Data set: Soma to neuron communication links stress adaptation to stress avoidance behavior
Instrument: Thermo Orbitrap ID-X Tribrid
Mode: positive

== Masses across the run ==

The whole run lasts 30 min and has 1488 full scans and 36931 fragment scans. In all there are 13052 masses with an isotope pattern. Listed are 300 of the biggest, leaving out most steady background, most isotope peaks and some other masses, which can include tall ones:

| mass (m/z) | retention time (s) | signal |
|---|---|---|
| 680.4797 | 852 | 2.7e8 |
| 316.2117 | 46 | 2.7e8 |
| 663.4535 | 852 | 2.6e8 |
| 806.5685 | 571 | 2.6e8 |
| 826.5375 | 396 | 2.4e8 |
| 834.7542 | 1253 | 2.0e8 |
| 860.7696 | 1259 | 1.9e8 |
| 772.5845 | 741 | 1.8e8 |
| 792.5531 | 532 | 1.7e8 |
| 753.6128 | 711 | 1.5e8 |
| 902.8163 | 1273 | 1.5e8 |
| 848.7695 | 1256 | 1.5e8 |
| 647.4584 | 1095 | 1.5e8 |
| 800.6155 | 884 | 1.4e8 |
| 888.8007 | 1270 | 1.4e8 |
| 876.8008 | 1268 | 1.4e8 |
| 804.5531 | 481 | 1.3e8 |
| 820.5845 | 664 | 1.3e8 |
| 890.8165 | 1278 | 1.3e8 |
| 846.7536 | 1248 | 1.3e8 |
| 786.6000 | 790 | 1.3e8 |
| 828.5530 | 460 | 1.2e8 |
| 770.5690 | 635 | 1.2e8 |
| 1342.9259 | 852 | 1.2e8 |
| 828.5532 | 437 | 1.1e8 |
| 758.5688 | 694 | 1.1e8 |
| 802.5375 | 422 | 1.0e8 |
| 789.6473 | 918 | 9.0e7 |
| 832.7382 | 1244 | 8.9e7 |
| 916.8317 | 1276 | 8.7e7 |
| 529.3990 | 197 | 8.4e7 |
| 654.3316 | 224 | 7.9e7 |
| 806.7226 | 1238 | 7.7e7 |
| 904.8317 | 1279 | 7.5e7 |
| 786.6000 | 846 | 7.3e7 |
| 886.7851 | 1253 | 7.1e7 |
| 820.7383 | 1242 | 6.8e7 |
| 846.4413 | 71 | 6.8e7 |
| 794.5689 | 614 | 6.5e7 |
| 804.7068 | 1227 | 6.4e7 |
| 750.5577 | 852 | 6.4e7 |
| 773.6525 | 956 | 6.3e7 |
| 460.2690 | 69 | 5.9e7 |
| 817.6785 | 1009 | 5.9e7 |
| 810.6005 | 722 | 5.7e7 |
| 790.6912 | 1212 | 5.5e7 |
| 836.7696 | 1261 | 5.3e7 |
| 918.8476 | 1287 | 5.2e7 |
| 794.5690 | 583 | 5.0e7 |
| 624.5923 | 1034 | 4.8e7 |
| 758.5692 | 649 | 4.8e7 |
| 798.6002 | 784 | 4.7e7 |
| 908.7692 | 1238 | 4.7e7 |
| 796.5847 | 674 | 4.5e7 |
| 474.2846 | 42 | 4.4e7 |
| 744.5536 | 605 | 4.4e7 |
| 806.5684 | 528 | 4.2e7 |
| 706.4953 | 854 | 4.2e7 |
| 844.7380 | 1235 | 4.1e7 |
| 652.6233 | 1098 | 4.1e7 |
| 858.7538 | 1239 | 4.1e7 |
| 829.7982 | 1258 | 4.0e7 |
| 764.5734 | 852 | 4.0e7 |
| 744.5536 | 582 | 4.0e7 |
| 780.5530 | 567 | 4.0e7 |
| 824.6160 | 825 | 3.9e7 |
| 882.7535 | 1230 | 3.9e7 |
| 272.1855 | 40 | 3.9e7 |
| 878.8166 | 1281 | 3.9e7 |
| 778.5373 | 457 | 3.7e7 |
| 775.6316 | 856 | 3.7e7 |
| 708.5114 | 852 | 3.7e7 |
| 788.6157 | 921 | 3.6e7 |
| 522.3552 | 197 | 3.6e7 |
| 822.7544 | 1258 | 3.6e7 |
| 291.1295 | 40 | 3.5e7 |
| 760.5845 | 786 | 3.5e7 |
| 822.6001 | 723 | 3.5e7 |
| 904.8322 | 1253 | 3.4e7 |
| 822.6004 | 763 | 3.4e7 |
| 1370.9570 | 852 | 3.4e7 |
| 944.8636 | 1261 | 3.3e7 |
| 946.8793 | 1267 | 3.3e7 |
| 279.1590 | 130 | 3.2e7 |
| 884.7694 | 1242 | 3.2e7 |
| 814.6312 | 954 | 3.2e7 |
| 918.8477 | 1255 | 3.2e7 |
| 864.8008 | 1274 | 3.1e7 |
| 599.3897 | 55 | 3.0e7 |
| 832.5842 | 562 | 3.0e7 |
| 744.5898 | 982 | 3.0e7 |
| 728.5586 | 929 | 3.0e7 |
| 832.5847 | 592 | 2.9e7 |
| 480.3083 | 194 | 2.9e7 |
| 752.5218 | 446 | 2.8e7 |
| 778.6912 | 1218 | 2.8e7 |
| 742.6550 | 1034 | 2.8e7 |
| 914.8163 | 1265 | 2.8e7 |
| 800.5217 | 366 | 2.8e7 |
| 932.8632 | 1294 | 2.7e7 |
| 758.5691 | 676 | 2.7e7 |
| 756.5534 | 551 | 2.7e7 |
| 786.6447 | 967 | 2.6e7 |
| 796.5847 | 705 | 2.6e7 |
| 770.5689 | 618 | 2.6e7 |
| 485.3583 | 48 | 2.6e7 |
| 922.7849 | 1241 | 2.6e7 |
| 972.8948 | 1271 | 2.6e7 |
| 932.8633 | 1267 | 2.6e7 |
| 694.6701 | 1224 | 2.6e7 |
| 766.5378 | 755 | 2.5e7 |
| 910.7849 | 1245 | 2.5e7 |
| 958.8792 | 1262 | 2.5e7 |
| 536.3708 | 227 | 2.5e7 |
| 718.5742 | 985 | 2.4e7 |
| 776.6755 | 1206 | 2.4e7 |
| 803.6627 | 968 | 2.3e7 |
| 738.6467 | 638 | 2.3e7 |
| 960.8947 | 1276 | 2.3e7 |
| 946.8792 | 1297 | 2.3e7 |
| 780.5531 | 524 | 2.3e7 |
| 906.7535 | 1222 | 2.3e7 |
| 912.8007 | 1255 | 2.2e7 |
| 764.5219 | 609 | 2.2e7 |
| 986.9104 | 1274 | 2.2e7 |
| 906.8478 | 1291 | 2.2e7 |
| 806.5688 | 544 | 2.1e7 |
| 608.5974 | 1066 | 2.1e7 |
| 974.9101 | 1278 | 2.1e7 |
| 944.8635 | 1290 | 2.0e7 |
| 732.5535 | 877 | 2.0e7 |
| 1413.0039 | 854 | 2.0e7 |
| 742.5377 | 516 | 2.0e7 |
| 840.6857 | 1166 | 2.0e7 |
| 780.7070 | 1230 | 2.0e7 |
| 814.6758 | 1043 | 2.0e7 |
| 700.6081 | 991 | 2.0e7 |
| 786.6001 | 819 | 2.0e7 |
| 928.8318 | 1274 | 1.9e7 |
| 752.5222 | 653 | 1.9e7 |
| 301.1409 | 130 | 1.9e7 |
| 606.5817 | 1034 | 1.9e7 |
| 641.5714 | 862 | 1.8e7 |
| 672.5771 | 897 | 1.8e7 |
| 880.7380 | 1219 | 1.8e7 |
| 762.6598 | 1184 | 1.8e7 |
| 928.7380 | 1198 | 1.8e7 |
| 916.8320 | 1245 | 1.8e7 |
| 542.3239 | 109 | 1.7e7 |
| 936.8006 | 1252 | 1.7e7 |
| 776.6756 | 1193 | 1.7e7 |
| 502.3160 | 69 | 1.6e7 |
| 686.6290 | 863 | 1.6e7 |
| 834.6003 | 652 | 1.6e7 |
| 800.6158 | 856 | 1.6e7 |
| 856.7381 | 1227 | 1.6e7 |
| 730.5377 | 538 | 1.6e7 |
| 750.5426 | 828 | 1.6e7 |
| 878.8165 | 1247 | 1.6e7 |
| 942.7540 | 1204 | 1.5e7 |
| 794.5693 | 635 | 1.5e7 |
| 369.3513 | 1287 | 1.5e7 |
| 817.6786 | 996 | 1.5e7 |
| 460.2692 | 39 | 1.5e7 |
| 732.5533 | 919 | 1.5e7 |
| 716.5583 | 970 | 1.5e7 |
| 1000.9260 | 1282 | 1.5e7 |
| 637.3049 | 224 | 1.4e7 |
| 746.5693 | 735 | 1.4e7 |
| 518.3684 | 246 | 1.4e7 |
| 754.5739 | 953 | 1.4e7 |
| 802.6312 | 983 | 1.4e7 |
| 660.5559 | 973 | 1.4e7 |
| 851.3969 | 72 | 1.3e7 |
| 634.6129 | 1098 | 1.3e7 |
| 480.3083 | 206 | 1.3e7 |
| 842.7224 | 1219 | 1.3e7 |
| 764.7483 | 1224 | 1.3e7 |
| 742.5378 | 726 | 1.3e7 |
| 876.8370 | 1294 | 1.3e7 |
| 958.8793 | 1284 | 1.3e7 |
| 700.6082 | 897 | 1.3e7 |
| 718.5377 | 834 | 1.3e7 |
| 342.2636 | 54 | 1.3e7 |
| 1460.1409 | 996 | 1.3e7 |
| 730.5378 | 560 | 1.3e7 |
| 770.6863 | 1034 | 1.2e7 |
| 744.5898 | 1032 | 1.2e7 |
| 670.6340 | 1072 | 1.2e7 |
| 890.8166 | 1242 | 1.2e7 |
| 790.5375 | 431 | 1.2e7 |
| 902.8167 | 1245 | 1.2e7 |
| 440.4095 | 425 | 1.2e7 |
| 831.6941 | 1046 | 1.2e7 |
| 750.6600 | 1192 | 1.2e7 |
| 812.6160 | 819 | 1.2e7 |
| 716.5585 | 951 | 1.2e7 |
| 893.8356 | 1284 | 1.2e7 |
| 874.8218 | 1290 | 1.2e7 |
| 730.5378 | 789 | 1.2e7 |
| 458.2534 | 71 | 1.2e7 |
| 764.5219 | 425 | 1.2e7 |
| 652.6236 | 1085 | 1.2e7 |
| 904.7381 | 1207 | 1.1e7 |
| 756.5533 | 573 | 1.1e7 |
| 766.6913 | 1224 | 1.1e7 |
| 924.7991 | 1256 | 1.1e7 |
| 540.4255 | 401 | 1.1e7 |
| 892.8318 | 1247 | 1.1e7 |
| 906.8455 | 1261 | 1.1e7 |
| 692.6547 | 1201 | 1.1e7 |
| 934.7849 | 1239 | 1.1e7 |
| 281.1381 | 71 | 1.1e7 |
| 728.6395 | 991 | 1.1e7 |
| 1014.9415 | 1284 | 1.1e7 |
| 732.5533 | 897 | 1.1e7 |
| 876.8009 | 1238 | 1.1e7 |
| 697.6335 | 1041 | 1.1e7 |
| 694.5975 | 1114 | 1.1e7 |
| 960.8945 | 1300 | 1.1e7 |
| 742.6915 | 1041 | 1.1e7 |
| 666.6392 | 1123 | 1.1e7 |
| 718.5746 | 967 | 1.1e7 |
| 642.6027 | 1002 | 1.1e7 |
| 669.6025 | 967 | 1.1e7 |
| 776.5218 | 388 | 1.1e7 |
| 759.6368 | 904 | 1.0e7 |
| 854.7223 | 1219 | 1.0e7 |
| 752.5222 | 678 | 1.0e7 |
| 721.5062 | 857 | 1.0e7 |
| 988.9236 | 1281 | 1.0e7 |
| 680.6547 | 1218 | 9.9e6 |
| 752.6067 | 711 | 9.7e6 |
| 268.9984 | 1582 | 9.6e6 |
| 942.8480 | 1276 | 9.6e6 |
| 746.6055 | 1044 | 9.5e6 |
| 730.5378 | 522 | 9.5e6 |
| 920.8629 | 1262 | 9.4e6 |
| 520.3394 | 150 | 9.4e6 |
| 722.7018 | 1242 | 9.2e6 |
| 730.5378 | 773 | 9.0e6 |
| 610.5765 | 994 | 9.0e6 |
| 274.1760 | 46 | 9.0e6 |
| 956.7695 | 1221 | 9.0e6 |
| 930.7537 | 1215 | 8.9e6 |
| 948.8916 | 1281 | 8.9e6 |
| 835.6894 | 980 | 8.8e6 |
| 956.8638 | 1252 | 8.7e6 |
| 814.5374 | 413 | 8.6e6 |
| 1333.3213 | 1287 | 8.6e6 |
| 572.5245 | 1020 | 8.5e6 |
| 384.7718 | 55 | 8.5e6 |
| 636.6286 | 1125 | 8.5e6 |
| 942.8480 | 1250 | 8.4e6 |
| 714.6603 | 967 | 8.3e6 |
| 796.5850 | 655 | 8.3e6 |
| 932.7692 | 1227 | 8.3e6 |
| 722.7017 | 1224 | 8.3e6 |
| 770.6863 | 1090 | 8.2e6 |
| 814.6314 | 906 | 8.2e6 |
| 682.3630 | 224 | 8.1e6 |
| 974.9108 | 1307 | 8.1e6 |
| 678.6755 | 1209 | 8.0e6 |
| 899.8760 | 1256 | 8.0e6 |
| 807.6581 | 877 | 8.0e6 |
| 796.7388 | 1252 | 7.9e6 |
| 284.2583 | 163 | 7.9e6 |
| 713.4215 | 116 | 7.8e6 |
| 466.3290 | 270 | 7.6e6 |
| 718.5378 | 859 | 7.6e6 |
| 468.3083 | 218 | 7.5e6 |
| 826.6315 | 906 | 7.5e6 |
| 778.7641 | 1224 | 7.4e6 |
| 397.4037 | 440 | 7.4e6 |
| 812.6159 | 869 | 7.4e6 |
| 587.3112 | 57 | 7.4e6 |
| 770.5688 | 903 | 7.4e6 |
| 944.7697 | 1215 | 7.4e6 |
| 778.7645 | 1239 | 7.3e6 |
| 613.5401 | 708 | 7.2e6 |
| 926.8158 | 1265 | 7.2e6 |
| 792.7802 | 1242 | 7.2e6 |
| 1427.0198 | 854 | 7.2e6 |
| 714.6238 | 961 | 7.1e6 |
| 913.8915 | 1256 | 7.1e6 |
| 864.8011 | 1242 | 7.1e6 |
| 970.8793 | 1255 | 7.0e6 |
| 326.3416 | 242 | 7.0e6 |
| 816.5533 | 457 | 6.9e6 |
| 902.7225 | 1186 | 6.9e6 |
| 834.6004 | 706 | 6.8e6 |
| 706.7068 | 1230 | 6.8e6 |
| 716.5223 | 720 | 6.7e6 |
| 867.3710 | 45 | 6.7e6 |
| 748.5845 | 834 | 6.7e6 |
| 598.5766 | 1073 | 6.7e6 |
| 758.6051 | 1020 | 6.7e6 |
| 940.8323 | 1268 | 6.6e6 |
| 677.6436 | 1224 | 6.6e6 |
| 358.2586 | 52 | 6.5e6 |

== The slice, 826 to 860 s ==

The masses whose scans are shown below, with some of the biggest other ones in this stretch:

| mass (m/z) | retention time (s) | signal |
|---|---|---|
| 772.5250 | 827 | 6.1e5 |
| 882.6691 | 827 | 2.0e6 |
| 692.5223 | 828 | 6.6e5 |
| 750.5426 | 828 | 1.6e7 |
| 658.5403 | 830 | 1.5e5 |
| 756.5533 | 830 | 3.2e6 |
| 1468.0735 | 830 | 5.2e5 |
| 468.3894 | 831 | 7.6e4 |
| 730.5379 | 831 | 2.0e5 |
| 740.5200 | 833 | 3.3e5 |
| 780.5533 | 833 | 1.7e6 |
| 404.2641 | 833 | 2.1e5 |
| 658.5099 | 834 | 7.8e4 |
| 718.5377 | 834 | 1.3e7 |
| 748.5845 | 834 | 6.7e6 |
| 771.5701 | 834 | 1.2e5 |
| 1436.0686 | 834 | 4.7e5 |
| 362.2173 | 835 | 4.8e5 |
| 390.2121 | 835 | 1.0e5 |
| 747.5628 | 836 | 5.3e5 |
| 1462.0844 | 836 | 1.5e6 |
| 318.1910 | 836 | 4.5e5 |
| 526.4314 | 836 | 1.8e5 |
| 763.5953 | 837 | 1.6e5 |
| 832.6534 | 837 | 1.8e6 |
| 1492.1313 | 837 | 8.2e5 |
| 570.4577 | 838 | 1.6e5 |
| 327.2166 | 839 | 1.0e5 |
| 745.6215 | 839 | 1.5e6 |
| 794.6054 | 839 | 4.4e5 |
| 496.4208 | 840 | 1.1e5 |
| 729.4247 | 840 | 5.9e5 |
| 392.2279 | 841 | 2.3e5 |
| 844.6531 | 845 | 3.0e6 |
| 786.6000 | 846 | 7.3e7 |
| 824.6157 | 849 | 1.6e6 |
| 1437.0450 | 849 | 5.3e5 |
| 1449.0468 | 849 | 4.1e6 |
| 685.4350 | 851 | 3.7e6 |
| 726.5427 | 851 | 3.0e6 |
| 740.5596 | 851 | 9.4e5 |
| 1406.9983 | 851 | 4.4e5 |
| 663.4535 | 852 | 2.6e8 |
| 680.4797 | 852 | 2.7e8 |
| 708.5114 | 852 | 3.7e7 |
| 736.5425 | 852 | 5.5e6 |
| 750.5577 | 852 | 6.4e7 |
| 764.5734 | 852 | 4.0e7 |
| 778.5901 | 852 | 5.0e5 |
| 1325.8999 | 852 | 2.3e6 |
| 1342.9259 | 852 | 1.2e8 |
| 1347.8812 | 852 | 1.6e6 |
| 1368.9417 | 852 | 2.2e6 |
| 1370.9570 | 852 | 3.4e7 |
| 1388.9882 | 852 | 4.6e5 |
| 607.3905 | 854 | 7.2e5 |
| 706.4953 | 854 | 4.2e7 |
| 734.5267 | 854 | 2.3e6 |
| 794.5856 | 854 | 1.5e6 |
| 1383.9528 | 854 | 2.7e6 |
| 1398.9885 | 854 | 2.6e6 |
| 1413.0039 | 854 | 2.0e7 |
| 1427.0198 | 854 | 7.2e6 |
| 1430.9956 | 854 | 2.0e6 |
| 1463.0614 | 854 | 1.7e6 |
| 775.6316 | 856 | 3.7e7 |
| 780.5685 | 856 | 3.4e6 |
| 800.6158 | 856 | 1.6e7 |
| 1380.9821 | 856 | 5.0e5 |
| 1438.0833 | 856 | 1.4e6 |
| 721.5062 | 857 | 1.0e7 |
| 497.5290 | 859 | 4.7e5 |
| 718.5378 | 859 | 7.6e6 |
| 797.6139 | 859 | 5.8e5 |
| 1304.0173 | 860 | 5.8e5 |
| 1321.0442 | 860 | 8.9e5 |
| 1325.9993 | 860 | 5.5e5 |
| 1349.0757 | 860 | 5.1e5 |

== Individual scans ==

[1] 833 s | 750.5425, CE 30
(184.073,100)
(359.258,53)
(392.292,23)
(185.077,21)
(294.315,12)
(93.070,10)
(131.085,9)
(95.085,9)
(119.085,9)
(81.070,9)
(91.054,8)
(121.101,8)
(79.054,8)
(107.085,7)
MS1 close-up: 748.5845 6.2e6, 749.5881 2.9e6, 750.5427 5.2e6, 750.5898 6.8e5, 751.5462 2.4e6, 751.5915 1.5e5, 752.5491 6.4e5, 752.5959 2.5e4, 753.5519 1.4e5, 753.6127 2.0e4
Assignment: Ion formula C43H77NO7P+; adduct and structure open. Likely class: Glycerophospholipids.
Annotated peaks: 79.054 = C6H7+ | 81.070 = C6H9+ | 91.054 = C7H7+ | 93.070 = C7H9+ | 95.085 = C7H11+ | 107.085 = C8H11+ | 119.085 = C9H11+ | 121.101 = C9H13+ | 131.085 = C10H11+ | 184.073 = C5H15NO4P+ | 294.315 = C20H40N+ | 359.258 = C23H35O3+ | 392.292 = C20H43NO4P+

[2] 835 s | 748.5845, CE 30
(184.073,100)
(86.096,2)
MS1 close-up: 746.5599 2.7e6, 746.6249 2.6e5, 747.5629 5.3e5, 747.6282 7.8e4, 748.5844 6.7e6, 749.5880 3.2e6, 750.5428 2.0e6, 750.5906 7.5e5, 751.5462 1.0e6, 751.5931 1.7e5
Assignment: Likely formula C41H82NO8P ([M+H]+, ion C41H83NO8P+). Likely class: Glycerophospholipids.
Annotated peaks: 184.073 = C5H15NO4P+

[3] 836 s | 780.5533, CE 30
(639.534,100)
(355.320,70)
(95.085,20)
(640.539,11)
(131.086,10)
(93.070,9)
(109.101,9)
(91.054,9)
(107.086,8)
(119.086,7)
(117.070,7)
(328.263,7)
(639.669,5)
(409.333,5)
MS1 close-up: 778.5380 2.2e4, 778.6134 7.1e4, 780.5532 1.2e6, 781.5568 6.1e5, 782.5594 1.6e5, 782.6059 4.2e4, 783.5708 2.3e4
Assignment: Fragments are those of a phosphatidylethanolamine. Mass fits PE 39:5, C44H78NO8P, as [M+H]+.
Annotated peaks: 91.054 = C7H7+ | 93.070 = C7H9+ | 95.085 = C7H11+ | 107.086 = C8H11+ | 109.101 = C8H13+ | 117.070 = C9H9+ | 119.086 = C9H11+ | 131.086 = C10H11+ | 328.263 = C22H34NO+ | 355.320 = C22H43O3+ | 639.534 = C42H71O4+

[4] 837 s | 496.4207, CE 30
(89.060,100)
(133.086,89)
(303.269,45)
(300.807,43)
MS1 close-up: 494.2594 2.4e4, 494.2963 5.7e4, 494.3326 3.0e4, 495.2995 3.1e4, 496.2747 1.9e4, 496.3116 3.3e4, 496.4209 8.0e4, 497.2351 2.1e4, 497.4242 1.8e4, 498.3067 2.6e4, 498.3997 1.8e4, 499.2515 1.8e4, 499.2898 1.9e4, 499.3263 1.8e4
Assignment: Best ion formula, uncertain: C26H58NO7+.
Chance of each structure for C26H54O7 [M+NH4]+: 3,6,9,12,15,18-Hexaoxadotriacontan-1-ol, CCCCCCCCCCCCCCOCCOCCOCCOCCOCCOCCO: 18% | other: 82%

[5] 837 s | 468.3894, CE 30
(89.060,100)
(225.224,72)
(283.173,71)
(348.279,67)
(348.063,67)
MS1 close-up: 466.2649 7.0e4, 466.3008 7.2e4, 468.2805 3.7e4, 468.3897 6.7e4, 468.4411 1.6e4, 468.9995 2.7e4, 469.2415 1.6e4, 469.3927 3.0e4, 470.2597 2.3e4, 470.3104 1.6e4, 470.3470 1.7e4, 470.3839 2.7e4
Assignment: Best ion formula, uncertain: C24H54NO7+. A better scan would help confirm this. Some main peaks are unassigned, so the spectrum may be mixed. The spectrum may be mixed.

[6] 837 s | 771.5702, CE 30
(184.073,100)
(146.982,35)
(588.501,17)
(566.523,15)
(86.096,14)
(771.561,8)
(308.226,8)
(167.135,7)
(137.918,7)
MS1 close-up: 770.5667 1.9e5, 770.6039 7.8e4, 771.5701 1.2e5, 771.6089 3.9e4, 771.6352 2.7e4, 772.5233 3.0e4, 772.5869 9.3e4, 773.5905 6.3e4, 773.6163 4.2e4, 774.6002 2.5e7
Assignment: Best ion formula, uncertain: C43H81NO8P+.

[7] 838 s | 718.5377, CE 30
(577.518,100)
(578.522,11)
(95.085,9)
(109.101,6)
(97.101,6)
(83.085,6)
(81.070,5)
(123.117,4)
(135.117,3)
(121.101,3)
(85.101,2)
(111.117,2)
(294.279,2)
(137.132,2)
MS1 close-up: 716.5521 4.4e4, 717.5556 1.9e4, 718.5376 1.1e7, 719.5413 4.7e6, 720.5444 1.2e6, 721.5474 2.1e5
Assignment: phosphatidylethanolamine; PE 34:1; C39H76NO8P; [M+H]+.
Annotated peaks: 81.070 = C6H9+ | 83.085 = C6H11+ | 95.085 = C7H11+ | 97.101 = C7H13+ | 109.101 = C8H13+ | 577.518 = C37H69O4+

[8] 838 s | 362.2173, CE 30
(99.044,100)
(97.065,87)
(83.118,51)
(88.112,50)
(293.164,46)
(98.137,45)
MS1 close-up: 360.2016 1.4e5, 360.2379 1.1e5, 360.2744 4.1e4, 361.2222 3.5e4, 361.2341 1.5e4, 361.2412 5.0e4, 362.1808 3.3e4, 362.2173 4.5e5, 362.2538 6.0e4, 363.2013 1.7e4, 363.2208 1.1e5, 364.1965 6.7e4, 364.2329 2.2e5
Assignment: Best ion formula, uncertain: C17H32NO7+. A better scan would help confirm this.
Annotated peaks: 97.065 = C6H9O+ | 99.044 = C5H7O2+

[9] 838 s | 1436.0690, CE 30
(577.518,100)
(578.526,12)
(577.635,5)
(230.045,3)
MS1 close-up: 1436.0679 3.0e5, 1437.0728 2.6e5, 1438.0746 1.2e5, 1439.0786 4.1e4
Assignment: Appears at about the same time as scan 7, and together they fit one molecule, C39H76NO8P, as [M+H]+ there and [2M+H]+ here. That would make the ion C78H153N2O16P2+.

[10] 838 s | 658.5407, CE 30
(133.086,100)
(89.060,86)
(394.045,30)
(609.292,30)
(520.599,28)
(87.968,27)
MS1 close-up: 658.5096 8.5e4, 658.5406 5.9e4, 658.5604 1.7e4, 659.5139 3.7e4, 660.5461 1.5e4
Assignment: Best ion formula, uncertain: C41H72NO5+. A better scan would help confirm this. The spectrum may be mixed.

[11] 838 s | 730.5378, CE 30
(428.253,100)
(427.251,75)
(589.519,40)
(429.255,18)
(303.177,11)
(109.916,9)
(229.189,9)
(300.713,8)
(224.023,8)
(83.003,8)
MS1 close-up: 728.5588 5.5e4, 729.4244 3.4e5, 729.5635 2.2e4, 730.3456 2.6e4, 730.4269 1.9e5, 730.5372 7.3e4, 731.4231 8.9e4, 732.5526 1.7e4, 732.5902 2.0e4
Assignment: Best ion formula, uncertain: C40H77NO8P+. Likely class: Glycerophospholipids. A better scan would help confirm this. The spectrum may be mixed.
Annotated peaks: 589.519 = C38H69O4+

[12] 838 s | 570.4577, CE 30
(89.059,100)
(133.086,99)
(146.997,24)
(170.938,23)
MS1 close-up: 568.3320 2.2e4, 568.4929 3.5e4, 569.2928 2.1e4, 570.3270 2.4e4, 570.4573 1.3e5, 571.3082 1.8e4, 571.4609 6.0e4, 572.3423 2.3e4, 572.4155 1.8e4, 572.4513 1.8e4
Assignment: Likely formula C29H60O9 ([M+NH4]+, ion C29H64NO9+). A better scan would help confirm this.
Annotated peaks: 89.059 = C4H9O2+ | 133.086 = C6H13O3+
Chance of each structure for C29H60O9 [M+NH4]+: CCCCCCCCCCCCCOCCOCCOCCOCCOCCOCCOCCOCCO: 29% | CC(C)CCCCCCCCCCOCCOCCOCCOCCOCCOCCOCCOCCO: 4% | CCCCCCCCCCCCOCC(C)OCCOCCOCCOCCOCCOCCOCCO: 3% | other: 64%

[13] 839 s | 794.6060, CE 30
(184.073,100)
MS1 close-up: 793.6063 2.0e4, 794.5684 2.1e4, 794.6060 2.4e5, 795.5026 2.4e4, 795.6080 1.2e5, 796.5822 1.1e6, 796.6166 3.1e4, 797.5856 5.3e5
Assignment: Level 3: PC O-38:5 | C46H84NO7P | [M+H]+.
Annotated peaks: 184.073 = C5H15NO4P+

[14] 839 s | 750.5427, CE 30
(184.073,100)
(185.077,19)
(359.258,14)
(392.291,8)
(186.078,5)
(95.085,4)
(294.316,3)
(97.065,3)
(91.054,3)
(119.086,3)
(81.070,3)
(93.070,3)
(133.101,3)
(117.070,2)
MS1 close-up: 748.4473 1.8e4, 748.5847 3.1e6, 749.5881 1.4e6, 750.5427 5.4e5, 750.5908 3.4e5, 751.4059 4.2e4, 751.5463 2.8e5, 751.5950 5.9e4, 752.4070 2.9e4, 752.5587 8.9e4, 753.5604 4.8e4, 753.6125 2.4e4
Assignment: Best ion formula, uncertain: C43H77NO7P+.
Annotated peaks: 95.085 = C7H11+ | 184.073 = C5H15NO4P+ | 359.258 = C23H35O3+ | 392.291 = C20H43NO4P+

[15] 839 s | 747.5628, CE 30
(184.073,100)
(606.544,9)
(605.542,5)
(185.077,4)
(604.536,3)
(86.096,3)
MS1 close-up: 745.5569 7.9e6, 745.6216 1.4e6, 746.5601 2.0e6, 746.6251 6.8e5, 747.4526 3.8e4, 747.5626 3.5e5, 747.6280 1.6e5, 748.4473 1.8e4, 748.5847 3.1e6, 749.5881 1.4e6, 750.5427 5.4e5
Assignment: Ranked ion formulas (unconfirmed): C40H80N2O8P+ 0.26.

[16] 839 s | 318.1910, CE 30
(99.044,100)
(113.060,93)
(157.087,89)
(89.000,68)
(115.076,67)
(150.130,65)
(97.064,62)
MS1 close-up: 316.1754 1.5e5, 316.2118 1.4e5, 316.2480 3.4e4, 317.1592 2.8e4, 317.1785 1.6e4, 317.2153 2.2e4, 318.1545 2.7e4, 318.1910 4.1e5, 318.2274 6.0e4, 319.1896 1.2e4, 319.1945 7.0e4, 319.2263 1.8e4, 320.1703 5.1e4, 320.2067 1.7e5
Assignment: Likely formula C15H24O6 ([M+NH4]+, ion C15H28NO6+).
Annotated peaks: 97.064 = C6H9O+ | 99.044 = C5H7O2+ | 113.060 = C6H9O2+ | 115.076 = C6H11O2+

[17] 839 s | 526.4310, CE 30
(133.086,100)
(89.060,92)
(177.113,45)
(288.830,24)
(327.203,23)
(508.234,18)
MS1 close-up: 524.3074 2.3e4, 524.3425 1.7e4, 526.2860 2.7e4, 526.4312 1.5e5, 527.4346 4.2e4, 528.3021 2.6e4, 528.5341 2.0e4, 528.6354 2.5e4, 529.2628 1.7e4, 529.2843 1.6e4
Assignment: Likely formula C27H56O8 ([M+NH4]+, ion C27H60NO8+). A better scan would help confirm this.
Chance of each structure for C27H56O8 [M+NH4]+: CCCCCCCCCCCCCOCCOCCOCCOCCOCCOCCOCCO: 21% | CCCCCCCCCCCC(C)OCCOCCOCCOCCOCCOCCOCCO (in silico): 5% | other: 74%

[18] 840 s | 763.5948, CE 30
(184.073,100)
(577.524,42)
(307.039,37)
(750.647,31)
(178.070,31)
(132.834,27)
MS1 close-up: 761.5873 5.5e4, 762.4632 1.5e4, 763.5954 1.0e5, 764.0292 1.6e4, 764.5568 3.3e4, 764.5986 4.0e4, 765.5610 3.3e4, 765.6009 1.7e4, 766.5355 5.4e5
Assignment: Tentatively the lipid PC 33:1 (C41H80NO8P, [M+NH4]+).

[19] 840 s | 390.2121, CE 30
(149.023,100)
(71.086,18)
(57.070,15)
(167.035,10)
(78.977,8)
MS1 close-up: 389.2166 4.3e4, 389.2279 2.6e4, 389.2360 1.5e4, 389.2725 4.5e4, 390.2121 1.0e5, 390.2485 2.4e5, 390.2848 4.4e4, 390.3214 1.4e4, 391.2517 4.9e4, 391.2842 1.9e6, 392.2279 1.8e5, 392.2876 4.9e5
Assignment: By mass alone: 71.086 C5H11+, 57.070 C4H9+. The spectrum may be mixed.

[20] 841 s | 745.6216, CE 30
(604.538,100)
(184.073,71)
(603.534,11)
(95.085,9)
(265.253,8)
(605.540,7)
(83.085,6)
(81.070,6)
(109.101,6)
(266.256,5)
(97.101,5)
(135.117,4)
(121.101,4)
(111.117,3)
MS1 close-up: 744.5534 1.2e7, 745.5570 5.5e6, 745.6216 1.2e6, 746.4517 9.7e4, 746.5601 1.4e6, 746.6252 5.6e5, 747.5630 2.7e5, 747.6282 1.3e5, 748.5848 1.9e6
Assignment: Best ion formula, uncertain: C42H86N2O6P+. The spectrum may be mixed.

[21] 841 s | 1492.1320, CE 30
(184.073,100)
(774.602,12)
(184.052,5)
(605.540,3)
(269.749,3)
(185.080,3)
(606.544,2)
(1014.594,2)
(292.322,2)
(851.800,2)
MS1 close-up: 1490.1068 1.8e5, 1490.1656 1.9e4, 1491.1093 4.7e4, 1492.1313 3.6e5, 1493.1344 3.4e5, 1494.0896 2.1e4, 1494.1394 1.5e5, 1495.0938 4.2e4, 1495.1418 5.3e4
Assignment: Tentatively the lipid PC 33:1 (C41H80NO8P, [2M+H]+). Another ion of the same compound would help confirm this.
Annotated peaks: 184.073 = C5H15NO4P+

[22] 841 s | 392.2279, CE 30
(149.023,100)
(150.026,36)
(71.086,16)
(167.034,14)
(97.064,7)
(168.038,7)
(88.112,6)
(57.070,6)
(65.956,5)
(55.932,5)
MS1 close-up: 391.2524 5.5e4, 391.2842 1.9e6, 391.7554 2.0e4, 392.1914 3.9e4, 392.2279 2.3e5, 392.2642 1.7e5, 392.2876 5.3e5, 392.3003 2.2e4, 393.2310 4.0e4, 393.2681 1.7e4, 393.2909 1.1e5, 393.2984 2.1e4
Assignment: Best ion formula, uncertain: C18H34NO8+. The call may need more than this one scan. The spectrum may be mixed.
Annotated peaks: 57.070 = C4H9+ | 71.086 = C5H11+ | 97.064 = C6H9O+ | 149.023 = C8H5O3+ | 167.034 = C8H7O4+

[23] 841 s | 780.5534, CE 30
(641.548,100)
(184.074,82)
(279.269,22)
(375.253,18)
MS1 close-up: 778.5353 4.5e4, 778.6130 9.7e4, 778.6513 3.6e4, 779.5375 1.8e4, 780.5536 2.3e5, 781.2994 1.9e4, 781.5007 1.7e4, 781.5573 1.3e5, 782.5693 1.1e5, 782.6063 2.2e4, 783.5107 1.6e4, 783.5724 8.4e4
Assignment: Likely formula C44H78NO8P ([M+H]+, ion C44H79NO8P+). Likely class: Glycerophospholipids.
Annotated peaks: 184.074 = C5H15NO4P+ | 375.253 = C23H35O4+ | 641.548 = C42H73O4+

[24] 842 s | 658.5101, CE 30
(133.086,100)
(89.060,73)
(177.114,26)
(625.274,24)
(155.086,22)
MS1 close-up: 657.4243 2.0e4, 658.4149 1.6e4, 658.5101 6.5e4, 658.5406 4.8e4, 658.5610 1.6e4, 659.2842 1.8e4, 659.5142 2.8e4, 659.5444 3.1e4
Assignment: Best ion formula, uncertain: C33H72NO11+. The spectrum may be mixed.
Annotated peaks: 89.060 = C4H9O2+ | 133.086 = C6H13O3+ | 155.086 = C12H11+ | 177.114 = C11H15NO+•

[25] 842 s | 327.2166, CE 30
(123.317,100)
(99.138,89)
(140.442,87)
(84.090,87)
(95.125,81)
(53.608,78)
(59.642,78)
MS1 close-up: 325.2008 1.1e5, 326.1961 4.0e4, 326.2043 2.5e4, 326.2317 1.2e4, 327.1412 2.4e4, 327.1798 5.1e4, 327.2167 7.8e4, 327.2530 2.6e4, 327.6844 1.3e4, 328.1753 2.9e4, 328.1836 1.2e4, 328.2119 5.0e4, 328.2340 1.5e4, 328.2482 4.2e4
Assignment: Best ion formula, uncertain: C18H31O5+. Another ion of the same compound would help confirm this. Some main peaks are unassigned, so the spectrum may be mixed. The spectrum may be mixed.

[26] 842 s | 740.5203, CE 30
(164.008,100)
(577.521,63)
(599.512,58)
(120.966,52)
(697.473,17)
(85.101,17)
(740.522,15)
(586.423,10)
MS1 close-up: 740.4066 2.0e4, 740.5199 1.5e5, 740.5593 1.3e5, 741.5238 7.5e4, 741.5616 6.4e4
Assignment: Best ion formula, uncertain: C39H76NNaO8P+. A better scan would help confirm this.
Annotated peaks: 85.101 = C6H13+ | 164.008 = C2H8NNaO4P+ | 586.423 = C32H61NO6P+ | 599.512 = C34H73NaO4P+ | 740.522 = precursor

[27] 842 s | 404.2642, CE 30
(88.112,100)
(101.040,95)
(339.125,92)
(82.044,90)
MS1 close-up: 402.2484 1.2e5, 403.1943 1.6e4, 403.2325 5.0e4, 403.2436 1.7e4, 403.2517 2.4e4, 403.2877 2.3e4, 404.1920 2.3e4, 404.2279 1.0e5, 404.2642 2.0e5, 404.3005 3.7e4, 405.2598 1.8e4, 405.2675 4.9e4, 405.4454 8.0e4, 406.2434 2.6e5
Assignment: Best ion formula, uncertain: C20H38NO7+. Another ion of the same compound would help confirm this.

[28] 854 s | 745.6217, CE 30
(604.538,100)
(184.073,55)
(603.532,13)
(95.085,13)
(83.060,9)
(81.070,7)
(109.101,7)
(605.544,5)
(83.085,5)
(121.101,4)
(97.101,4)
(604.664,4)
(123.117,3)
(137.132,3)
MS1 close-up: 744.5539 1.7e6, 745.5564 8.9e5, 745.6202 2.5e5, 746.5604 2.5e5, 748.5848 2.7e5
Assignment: Best ion formula, uncertain: C42H86N2O6P+. The spectrum may be mixed.

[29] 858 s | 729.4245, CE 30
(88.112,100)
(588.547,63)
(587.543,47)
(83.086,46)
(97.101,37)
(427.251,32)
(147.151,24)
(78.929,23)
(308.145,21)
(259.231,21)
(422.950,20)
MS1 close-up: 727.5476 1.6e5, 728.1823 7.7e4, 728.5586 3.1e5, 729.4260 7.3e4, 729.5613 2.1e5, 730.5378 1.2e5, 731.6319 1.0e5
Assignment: By mass alone: 97.101 C7H13+, 88.112 C5H14N+, 83.086 C6H11+. The spectrum may be mixed.

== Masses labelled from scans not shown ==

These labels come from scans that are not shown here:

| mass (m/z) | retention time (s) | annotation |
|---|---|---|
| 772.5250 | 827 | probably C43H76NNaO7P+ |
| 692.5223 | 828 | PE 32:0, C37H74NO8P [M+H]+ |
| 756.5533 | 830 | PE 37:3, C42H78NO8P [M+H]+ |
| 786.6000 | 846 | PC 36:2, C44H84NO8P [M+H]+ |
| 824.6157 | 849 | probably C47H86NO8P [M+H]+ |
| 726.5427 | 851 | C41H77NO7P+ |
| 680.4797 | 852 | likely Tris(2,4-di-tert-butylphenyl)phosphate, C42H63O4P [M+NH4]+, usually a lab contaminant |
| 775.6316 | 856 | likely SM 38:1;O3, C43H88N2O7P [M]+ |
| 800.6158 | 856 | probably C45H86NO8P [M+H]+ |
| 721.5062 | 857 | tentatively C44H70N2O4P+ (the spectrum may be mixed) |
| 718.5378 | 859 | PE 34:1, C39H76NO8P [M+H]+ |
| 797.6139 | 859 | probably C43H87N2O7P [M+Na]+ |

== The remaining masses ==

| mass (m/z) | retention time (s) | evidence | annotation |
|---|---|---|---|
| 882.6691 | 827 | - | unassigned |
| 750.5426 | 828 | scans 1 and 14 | C43H77NO7P+ |
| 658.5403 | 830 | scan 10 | tentatively C41H72NO5+ (the spectrum may be mixed) |
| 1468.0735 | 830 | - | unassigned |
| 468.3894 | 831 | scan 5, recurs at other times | tentatively C24H54NO7+ (the spectrum may be mixed) (perhaps background, or a peak's tail) |
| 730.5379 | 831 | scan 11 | tentatively C40H77NO8P+ (the spectrum may be mixed) |
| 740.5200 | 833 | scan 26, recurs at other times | tentatively C39H76NNaO8P+ (perhaps background, or a peak's tail) |
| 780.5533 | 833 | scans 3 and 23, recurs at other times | PE 39:5, C44H78NO8P [M+H]+ (perhaps background, or a peak's tail) |
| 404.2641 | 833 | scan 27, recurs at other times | tentatively C20H38NO7+ (perhaps background, or a peak's tail) |
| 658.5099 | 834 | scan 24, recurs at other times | tentatively C33H72NO11+ (the spectrum may be mixed) (perhaps background, or a peak's tail) |
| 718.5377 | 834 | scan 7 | PE 34:1, C39H76NO8P [M+H]+ |
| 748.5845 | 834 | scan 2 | probably C41H82NO8P [M+H]+ |
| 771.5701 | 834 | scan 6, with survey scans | probably an isotope peak of 770.5672 |
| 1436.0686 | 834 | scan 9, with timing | probably [2M+H]+ of the molecule that gives 718.5377 (PE 34:1) |
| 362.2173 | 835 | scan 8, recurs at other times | tentatively C17H32NO7+ (perhaps background, or a peak's tail) |
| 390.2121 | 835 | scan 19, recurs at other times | unassigned (perhaps background, or a peak's tail) |
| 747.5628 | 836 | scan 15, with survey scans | probably an isotope peak of 744.5535 |
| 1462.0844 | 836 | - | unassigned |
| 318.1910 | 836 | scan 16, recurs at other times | probably C15H24O6 [M+NH4]+ (perhaps background, or a peak's tail) |
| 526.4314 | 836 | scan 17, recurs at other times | probably C27H56O8 [M+NH4]+ (perhaps background, or a peak's tail) |
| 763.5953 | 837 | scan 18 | tentatively PC 33:1, C41H80NO8P [M+NH4]+ |
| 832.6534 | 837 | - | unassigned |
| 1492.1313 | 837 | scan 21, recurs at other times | tentatively PC 33:1, C41H80NO8P [2M+H]+ (perhaps background, or a peak's tail) |
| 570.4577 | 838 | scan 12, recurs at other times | probably C29H60O9 [M+NH4]+ (perhaps background, or a peak's tail) |
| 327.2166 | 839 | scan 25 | tentatively C18H31O5+ (the spectrum may be mixed) |
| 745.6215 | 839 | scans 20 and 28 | tentatively C42H86N2O6P+ (the spectrum may be mixed) |
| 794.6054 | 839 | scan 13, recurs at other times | PC O-38:5, C46H84NO7P [M+H]+ (perhaps background, or a peak's tail) |
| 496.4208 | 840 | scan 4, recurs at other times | tentatively C26H58NO7+ (perhaps background, or a peak's tail) |
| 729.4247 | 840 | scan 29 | unassigned |
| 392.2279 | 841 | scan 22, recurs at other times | tentatively C18H34NO8+ (the spectrum may be mixed) (perhaps background, or a peak's tail) |
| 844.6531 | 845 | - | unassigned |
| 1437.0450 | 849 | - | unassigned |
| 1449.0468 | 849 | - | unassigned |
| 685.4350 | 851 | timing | probably [M+Na]+ of the molecule that gives 680.4797 (likely Tris(2,4-di-tert-butylphenyl)phosphate), usually a lab contaminant |
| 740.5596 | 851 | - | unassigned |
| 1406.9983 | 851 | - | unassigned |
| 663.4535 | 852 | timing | probably [M+H]+ of the molecule that gives 680.4797 (likely Tris(2,4-di-tert-butylphenyl)phosphate), usually a lab contaminant |
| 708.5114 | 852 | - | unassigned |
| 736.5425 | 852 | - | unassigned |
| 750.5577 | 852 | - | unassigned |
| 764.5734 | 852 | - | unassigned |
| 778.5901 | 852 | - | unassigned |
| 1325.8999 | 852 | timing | probably [2M+H]+ of the molecule that gives 680.4797 (likely Tris(2,4-di-tert-butylphenyl)phosphate), usually a lab contaminant |
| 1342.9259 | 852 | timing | probably [2M+NH4]+ of the molecule that gives 680.4797 (likely Tris(2,4-di-tert-butylphenyl)phosphate), usually a lab contaminant |
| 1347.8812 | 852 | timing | probably [2M+Na]+ of the molecule that gives 680.4797 (likely Tris(2,4-di-tert-butylphenyl)phosphate), usually a lab contaminant |
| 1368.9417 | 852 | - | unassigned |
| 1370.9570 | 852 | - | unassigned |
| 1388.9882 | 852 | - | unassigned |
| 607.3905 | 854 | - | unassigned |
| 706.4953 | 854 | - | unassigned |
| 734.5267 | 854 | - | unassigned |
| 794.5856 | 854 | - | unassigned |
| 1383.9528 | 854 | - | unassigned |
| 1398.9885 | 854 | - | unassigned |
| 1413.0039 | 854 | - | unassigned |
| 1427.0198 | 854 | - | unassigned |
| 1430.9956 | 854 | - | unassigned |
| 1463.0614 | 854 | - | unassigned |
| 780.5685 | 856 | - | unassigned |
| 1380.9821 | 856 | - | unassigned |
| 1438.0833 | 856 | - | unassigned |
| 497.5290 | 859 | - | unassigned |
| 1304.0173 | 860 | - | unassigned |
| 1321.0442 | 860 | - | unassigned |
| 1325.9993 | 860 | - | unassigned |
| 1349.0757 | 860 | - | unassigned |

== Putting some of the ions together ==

- At 834 s, 2 masses probably come from one molecule, PE 34:1 (C39H76NO8P): 718.5377 [M+H]+ and 1436.0686 [2M+H]+.
- At 852 s, 6 masses probably come from one molecule, likely Tris(2,4-di-tert-butylphenyl)phosphate (C42H63O4P), usually a lab contaminant: 680.4797 [M+NH4]+, 663.4535 [M+H]+, 685.4350 [M+Na]+, 1325.8999 [2M+H]+, 1347.8812 [2M+Na]+ and 1342.9259 [2M+NH4]+.